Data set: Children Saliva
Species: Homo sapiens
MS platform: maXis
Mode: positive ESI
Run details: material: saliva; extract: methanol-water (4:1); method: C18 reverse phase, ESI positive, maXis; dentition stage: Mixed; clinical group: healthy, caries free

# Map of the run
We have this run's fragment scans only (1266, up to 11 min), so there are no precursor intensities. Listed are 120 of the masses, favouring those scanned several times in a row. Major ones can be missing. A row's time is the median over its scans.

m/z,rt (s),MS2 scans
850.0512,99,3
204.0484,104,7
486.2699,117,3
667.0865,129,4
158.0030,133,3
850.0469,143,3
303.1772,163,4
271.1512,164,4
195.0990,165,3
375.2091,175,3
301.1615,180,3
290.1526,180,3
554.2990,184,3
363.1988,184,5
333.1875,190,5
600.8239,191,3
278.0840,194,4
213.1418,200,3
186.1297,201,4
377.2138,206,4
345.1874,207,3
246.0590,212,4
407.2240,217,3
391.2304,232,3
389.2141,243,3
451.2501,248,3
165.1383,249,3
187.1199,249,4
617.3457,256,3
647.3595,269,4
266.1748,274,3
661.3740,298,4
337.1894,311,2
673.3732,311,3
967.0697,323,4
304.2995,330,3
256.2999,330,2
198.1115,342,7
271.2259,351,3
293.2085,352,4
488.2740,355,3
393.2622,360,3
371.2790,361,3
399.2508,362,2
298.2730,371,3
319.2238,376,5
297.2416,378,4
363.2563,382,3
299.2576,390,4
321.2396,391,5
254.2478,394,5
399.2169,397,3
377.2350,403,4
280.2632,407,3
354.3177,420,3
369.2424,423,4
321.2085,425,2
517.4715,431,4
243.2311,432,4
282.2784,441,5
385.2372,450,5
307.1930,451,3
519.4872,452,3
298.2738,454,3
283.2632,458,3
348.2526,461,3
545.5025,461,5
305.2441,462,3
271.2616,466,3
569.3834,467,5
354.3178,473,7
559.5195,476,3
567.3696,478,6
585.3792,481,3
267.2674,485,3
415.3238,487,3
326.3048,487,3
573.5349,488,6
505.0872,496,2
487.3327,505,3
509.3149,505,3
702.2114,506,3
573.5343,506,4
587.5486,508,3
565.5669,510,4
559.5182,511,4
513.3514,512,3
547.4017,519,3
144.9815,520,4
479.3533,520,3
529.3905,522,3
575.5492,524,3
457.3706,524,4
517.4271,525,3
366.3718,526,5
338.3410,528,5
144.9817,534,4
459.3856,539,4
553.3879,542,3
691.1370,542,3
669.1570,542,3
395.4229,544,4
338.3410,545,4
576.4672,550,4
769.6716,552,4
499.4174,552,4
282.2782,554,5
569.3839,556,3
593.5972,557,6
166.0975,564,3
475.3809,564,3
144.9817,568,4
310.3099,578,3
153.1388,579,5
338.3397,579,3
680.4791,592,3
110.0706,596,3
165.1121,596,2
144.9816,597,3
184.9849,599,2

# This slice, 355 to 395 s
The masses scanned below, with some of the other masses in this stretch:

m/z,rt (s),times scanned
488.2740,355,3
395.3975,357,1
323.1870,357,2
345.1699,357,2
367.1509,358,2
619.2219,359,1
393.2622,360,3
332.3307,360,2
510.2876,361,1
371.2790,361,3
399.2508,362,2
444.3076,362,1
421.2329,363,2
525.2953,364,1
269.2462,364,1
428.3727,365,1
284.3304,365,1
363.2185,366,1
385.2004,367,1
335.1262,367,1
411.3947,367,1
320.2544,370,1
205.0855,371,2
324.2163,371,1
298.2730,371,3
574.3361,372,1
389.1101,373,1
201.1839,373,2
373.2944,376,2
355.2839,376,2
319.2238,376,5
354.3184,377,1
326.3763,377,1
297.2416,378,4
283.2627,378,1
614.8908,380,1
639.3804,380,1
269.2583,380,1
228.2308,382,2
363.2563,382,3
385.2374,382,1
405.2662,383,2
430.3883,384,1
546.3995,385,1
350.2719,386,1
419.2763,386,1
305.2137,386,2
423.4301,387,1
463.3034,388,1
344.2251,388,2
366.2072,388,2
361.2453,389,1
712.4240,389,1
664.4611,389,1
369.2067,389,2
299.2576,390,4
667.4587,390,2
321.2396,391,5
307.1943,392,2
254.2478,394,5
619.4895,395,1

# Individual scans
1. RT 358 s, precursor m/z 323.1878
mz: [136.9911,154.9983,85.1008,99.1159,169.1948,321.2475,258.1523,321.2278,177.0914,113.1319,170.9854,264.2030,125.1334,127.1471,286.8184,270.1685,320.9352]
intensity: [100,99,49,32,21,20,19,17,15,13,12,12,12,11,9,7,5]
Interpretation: Low-mass fragments fit 169.1948 C12H25+, 127.1471 C9H19+, 125.1334 C9H17+, 113.1319 C8H17+, 99.1159 C7H15+, 85.1008 C6H13+. Candidate ion formulas, none certain: C15H31O5S+ 0.10. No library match.

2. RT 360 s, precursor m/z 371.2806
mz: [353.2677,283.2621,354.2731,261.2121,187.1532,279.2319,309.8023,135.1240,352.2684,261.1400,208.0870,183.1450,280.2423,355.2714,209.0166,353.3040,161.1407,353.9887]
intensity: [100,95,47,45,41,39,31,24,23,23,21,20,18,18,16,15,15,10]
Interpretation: Best ion formula, uncertain: C21H39O5+. A better scan would help confirm this.

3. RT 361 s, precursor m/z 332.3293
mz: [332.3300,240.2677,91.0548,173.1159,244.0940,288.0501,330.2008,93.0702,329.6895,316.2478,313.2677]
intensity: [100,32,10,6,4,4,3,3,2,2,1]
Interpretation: [M]+ of C23H42N; a weak lead is Benzyl-dimethyl-tetradecylammonium, CCCCCCCCCCCCCC[N+](C)(C)Cc1ccccc1 or something close to it. A better scan would help confirm this.
Assigned peaks: 332.3300 precursor; 240.2677 C16H34N+ loss of C7H8; 93.0702 C7H9+; 91.0548 C7H7+

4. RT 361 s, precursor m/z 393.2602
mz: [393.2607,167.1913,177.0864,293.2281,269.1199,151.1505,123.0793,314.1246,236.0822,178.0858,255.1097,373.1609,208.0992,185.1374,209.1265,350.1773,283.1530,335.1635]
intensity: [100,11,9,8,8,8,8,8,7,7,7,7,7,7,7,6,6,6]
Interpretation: Best ion formula, uncertain: C21H38NaO5+. This ion alone may not settle the call.

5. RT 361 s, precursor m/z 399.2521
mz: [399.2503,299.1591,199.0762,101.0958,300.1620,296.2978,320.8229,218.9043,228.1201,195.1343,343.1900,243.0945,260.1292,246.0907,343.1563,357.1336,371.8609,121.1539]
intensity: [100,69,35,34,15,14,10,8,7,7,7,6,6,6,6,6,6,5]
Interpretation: Composition C18H40O7P+; not identified further. A better scan would help confirm this.

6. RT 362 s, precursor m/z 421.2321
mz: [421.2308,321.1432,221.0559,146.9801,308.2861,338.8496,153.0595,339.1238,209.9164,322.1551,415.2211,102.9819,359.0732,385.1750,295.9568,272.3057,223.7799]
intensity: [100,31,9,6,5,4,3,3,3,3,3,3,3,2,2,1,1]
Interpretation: Tri(butoxyethyl)phosphate, CCCCOCCOP(=O)(OCCOCCCC)OCCOCCCC or a close isomer (C18H39O7P, [M+Na]+). Likely class: Organic phosphoric acids and derivatives.
Assigned peaks: 421.2308 precursor; 321.1432 C12H27NaO6P+ loss of C6H12O
Chance of each structure for C18H39O7P [M+Na]+: 0.50 Tri(butoxyethyl)phosphate, CCCCOCCOP(=O)(OCCOCCCC)OCCOCCCC; 0.50 something else

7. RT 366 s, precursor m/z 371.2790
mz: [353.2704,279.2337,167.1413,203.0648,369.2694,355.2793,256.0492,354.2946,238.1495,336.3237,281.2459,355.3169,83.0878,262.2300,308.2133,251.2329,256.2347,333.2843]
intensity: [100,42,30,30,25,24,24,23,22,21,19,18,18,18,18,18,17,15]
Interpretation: Best ion formula, uncertain: C21H39O5+. Some main peaks are unassigned, so the spectrum may be mixed.

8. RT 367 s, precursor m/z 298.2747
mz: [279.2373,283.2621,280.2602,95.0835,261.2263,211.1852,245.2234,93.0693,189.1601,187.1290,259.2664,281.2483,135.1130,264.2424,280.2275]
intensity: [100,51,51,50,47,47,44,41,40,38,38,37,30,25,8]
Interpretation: Composition C18H36NO2+; not identified further.

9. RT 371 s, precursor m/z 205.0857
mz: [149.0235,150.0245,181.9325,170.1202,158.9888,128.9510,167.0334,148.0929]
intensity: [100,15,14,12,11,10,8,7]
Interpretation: Composition C12H13O3+; not identified further.
Assigned peaks: 149.0235 C8H5O3+ loss of C4H8

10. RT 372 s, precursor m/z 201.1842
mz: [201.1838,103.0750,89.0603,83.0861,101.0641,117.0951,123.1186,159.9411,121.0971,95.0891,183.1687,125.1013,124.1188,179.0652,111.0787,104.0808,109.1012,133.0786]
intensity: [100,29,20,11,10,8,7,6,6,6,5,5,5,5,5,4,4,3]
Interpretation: Composition C12H25O2+; not identified further. A better scan would help confirm this.

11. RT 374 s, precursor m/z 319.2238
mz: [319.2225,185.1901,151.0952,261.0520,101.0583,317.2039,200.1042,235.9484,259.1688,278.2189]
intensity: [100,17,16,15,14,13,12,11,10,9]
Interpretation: Composition C18H32NaO3+; not identified further. This ion alone may not settle the call.

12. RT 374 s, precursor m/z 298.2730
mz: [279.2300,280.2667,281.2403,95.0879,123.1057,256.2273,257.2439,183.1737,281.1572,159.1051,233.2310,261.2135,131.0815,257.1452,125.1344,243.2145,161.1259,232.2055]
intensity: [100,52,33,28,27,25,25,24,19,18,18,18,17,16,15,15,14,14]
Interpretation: Composition C18H36NO2+; not identified further. A better scan would help confirm this. Some main peaks are unassigned, so the spectrum may be mixed.

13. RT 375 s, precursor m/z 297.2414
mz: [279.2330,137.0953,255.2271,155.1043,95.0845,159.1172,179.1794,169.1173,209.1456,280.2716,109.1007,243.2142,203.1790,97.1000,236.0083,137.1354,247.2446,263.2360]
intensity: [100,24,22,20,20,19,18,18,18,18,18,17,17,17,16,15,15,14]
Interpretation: Best ion formula, uncertain: C18H33O3+.

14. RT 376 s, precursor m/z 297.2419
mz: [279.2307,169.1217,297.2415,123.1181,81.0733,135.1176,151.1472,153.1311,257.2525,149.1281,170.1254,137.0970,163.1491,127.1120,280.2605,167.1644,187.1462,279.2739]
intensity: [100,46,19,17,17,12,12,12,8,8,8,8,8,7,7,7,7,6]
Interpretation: C18H33O3+; most likely C18H32O3 as [M+H]+. No structure assigned.
Assigned peaks: 297.2415 precursor; 279.2307 C18H31O2+ loss of H2O; 169.1217 C10H17O2+ loss of C8H16O; 163.1491 C12H19+ loss of C6H14O3; 151.1472 C11H19+ loss of C7H14O3; 137.0970 C9H13O+ loss of C9H20O2; 135.1176 C10H15+ loss of C8H18O3; 127.1120 C8H15O+ loss of C10H18O2

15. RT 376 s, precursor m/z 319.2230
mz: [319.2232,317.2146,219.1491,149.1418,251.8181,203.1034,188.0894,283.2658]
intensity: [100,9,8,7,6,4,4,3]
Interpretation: Elutes with scan 14, and the two masses fit one molecule, C18H32O3, as [M+H]+ there and [M+Na]+ here. That would make the ion C18H32NaO3+.

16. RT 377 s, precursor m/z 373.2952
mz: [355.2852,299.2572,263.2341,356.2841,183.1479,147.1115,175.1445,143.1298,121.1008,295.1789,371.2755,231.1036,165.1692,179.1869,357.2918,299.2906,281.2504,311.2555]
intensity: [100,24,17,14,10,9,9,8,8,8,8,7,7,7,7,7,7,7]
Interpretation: C21H41O5+; most likely C21H40O5 as [M+H]+. No structure assigned.
Assigned peaks: 355.2852 C21H39O4+ loss of H2O; 299.2572 C18H35O3+ loss of C3H6O2; 121.1008 C9H13+

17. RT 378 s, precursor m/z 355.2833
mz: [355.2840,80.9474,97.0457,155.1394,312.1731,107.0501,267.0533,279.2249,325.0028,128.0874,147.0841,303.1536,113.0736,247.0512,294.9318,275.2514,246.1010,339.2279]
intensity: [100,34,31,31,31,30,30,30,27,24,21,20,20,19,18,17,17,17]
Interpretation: Best ion formula, uncertain: C21H39O4+. A better scan would help confirm this. Some main peaks are unassigned, so the spectrum may be mixed.

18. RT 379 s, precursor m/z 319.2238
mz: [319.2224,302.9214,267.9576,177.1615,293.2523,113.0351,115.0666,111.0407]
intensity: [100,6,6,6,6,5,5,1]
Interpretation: Comes out with scan 14, and the two masses fit one molecule, C18H32O3, as [M+H]+ there and [M+Na]+ here. That would make the ion C18H32NaO3+.

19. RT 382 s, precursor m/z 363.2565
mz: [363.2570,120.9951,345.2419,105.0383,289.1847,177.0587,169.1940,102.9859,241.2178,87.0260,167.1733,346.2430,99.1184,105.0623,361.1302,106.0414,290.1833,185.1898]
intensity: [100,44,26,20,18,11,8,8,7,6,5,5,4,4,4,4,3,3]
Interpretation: Low-mass fragments fit 169.1940 C12H25+. No confident formula. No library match.

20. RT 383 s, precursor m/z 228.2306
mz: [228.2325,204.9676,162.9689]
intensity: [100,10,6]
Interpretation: Best ion formula, uncertain: C14H30NO+. A better scan would help confirm this.

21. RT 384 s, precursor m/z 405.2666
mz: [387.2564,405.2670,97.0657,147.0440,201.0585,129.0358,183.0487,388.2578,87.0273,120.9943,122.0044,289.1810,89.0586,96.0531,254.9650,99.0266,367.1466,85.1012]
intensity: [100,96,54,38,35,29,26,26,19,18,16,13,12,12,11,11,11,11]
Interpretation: Precursor loses H2O to 387.2564. Low-mass fragments fit 97.0657 C6H9O+, 89.0586 C4H9O2+, 85.1012 C6H13+. Candidate ion formulas, none certain: C21H41O5S+ 0.27. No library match.

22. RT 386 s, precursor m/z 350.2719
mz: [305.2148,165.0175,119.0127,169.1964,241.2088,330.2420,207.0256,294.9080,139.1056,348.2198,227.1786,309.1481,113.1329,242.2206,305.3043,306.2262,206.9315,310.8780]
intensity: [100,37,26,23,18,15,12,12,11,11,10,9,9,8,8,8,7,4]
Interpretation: Precursor loses C2H7N to 305.2148. Low-mass fragments fit 113.1329 C8H17+. No confident formula. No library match.

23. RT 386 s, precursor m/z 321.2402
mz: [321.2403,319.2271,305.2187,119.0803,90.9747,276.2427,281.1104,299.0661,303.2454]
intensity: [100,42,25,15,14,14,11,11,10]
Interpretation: Composition C18H34NaO3+; not identified further. This ion alone may not settle the call.

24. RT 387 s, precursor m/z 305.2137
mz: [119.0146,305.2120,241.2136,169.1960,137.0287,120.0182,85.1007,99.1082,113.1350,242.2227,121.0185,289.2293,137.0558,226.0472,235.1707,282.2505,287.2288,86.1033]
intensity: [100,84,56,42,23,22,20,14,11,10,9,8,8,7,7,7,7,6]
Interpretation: Best ion formula, uncertain: C16H33O3S+. A better scan would help confirm this. Some main peaks are unassigned, so the spectrum may be mixed.

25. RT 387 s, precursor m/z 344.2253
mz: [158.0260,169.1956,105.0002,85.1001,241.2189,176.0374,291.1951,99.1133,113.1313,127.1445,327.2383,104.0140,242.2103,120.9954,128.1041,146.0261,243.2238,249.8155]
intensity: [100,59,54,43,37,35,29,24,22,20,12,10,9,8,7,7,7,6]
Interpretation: C18H34NO3S+; most likely C18H33NO3S as [M+H]+. No structure assigned.
Assigned peaks: 242.2103 C14H28NO2+ loss of C4H6OS; 176.0374 C6H10NO3S+ loss of C12H24; 169.1956 C12H25+ loss of C6H9NO3S; 158.0260 C6H8NO2S+ loss of C12H26O; 146.0261 C5H8NO2S+ loss of C13H26O; 120.9954 C3H5O3S+; 113.1313 C8H17+; 105.0002 C3H5O2S+; 85.1001 C6H13+

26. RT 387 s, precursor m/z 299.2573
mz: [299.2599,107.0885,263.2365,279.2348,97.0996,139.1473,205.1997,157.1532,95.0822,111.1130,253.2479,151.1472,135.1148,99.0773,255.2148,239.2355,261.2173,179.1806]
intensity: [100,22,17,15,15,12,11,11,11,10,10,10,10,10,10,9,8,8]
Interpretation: Best ion formula, uncertain: C18H35O3+.

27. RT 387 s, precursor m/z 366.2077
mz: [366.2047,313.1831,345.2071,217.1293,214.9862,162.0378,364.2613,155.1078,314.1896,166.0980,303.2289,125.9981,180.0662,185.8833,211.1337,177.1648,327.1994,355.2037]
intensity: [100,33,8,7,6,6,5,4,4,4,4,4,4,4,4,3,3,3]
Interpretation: Appears at about the same time as scan 25, and the two masses fit one molecule, C18H33NO3S, as [M+H]+ there and [M+Na]+ here. The ion is then C18H33NNaO3S+.
Assigned peaks: 366.2047 precursor; 327.1994 C18H31O3S+ loss of H2NNa; 313.1831 C17H29O3S+ loss of CH4NNa; 303.2289 C18H32NaO2+ loss of HNOS; 211.1337 C12H19O3+ loss of C6H14NNaS; 177.1648 C13H21+ loss of C5H12NNaO3S; 166.0980 C10H14O2+•; 162.0378 C9H8NS+; 125.9981 C3H5NNaOS+

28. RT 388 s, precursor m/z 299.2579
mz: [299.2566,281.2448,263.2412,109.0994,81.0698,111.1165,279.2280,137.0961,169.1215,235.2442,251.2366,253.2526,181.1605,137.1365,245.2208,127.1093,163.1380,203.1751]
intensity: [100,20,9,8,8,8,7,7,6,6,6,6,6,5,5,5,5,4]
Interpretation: Composition C18H35O3+; not identified further.

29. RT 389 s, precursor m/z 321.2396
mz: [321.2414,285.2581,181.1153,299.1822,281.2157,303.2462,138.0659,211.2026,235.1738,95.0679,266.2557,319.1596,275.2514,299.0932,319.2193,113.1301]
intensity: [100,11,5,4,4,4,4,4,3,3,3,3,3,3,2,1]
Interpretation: Best ion formula, uncertain: C18H34NaO3+. This ion alone may not settle the call.

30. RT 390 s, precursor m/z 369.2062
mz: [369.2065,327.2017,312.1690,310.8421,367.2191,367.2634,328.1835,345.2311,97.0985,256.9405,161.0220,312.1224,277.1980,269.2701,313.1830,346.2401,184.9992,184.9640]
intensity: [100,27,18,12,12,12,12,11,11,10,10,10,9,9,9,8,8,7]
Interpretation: Best ion formula, uncertain: C18H34NaO4S+. This ion alone may not settle the call.

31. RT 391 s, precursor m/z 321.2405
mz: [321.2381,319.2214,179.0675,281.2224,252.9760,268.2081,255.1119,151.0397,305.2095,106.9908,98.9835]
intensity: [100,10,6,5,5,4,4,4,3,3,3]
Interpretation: Composition C18H34NaO3+; not identified further. This ion alone may not settle the call.

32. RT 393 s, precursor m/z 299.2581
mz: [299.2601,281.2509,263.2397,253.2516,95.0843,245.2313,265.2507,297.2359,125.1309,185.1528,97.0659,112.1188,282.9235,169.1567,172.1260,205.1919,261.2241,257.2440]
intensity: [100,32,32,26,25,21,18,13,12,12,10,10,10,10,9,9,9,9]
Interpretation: Composition C18H35O3+; not identified further.

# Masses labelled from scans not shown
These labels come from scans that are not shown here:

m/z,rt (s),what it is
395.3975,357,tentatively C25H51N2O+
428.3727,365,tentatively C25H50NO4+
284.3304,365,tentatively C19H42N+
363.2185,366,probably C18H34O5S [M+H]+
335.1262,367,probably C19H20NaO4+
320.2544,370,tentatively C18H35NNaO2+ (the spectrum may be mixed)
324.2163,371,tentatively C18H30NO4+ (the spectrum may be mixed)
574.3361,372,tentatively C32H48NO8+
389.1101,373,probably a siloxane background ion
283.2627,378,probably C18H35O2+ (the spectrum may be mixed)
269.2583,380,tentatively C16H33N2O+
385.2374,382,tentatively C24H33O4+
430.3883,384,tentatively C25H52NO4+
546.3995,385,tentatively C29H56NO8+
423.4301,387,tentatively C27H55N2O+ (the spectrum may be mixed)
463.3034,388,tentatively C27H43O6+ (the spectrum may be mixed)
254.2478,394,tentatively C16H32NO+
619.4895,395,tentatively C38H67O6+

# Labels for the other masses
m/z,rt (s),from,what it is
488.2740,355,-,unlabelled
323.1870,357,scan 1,unlabelled
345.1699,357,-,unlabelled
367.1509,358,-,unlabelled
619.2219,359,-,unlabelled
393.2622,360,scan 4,tentatively C21H38NaO5+
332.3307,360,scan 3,"tentatively Benzyl-dimethyl-tetradecylammonium or an isomer, C23H42N [M]+, usually a lab contaminant"
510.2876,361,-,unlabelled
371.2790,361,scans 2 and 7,tentatively C21H39O5+
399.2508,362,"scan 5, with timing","probably [M+H]+ of the molecule that gives 421.2329 (Tri(butoxyethyl)phosphate or an isomer), usually a lab contaminant"
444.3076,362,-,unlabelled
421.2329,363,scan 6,"Tri(butoxyethyl)phosphate or an isomer, C18H39O7P [M+Na]+, usually a lab contaminant"
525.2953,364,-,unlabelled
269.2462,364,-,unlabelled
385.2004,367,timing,probably [M+Na]+ of the molecule that gives 363.2185 (C18H34O5S)
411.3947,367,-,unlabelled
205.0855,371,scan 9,C12H13O3+
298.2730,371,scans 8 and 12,probably C18H36NO2+
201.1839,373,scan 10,probably C12H25O2+
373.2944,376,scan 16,probably C21H40O5 [M+H]+
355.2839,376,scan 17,tentatively C21H39O4+ (the spectrum may be mixed)
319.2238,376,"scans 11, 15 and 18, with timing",probably [M+Na]+ of the molecule that gives 297.2416 (C18H32O3)
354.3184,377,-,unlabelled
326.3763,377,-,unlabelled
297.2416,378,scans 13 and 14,probably C18H32O3 [M+H]+
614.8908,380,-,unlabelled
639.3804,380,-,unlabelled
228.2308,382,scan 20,tentatively C14H30NO+
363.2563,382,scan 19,unlabelled
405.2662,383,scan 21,unlabelled
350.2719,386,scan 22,unlabelled
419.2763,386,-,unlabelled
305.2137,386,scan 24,tentatively C16H33O3S+ (the spectrum may be mixed)
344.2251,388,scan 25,probably C18H33NO3S [M+H]+
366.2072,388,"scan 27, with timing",probably [M+Na]+ of the molecule that gives 344.2251 (C18H33NO3S)
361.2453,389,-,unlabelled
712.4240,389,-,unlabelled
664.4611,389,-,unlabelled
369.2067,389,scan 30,tentatively C18H34NaO4S+
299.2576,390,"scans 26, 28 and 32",tentatively C18H35O3+
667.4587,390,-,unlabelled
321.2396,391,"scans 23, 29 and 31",probably C18H34NaO3+
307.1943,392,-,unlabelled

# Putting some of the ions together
- At 363 s, 2 masses probably come from one molecule, Tri(butoxyethyl)phosphate or an isomer (C18H39O7P), usually a lab contaminant: 421.2329 [M+Na]+ and 399.2508 [M+H]+.
- At 366 s, 2 masses probably come from one molecule, C18H34O5S: 363.2185 [M+H]+ and 385.2004 [M+Na]+.
- At 378 s, 2 masses probably come from one molecule, C18H32O3: 297.2416 [M+H]+ and 319.2238 [M+Na]+.
- At 388 s, 2 masses probably come from one molecule, C18H33NO3S: 344.2251 [M+H]+ and 366.2072 [M+Na]+.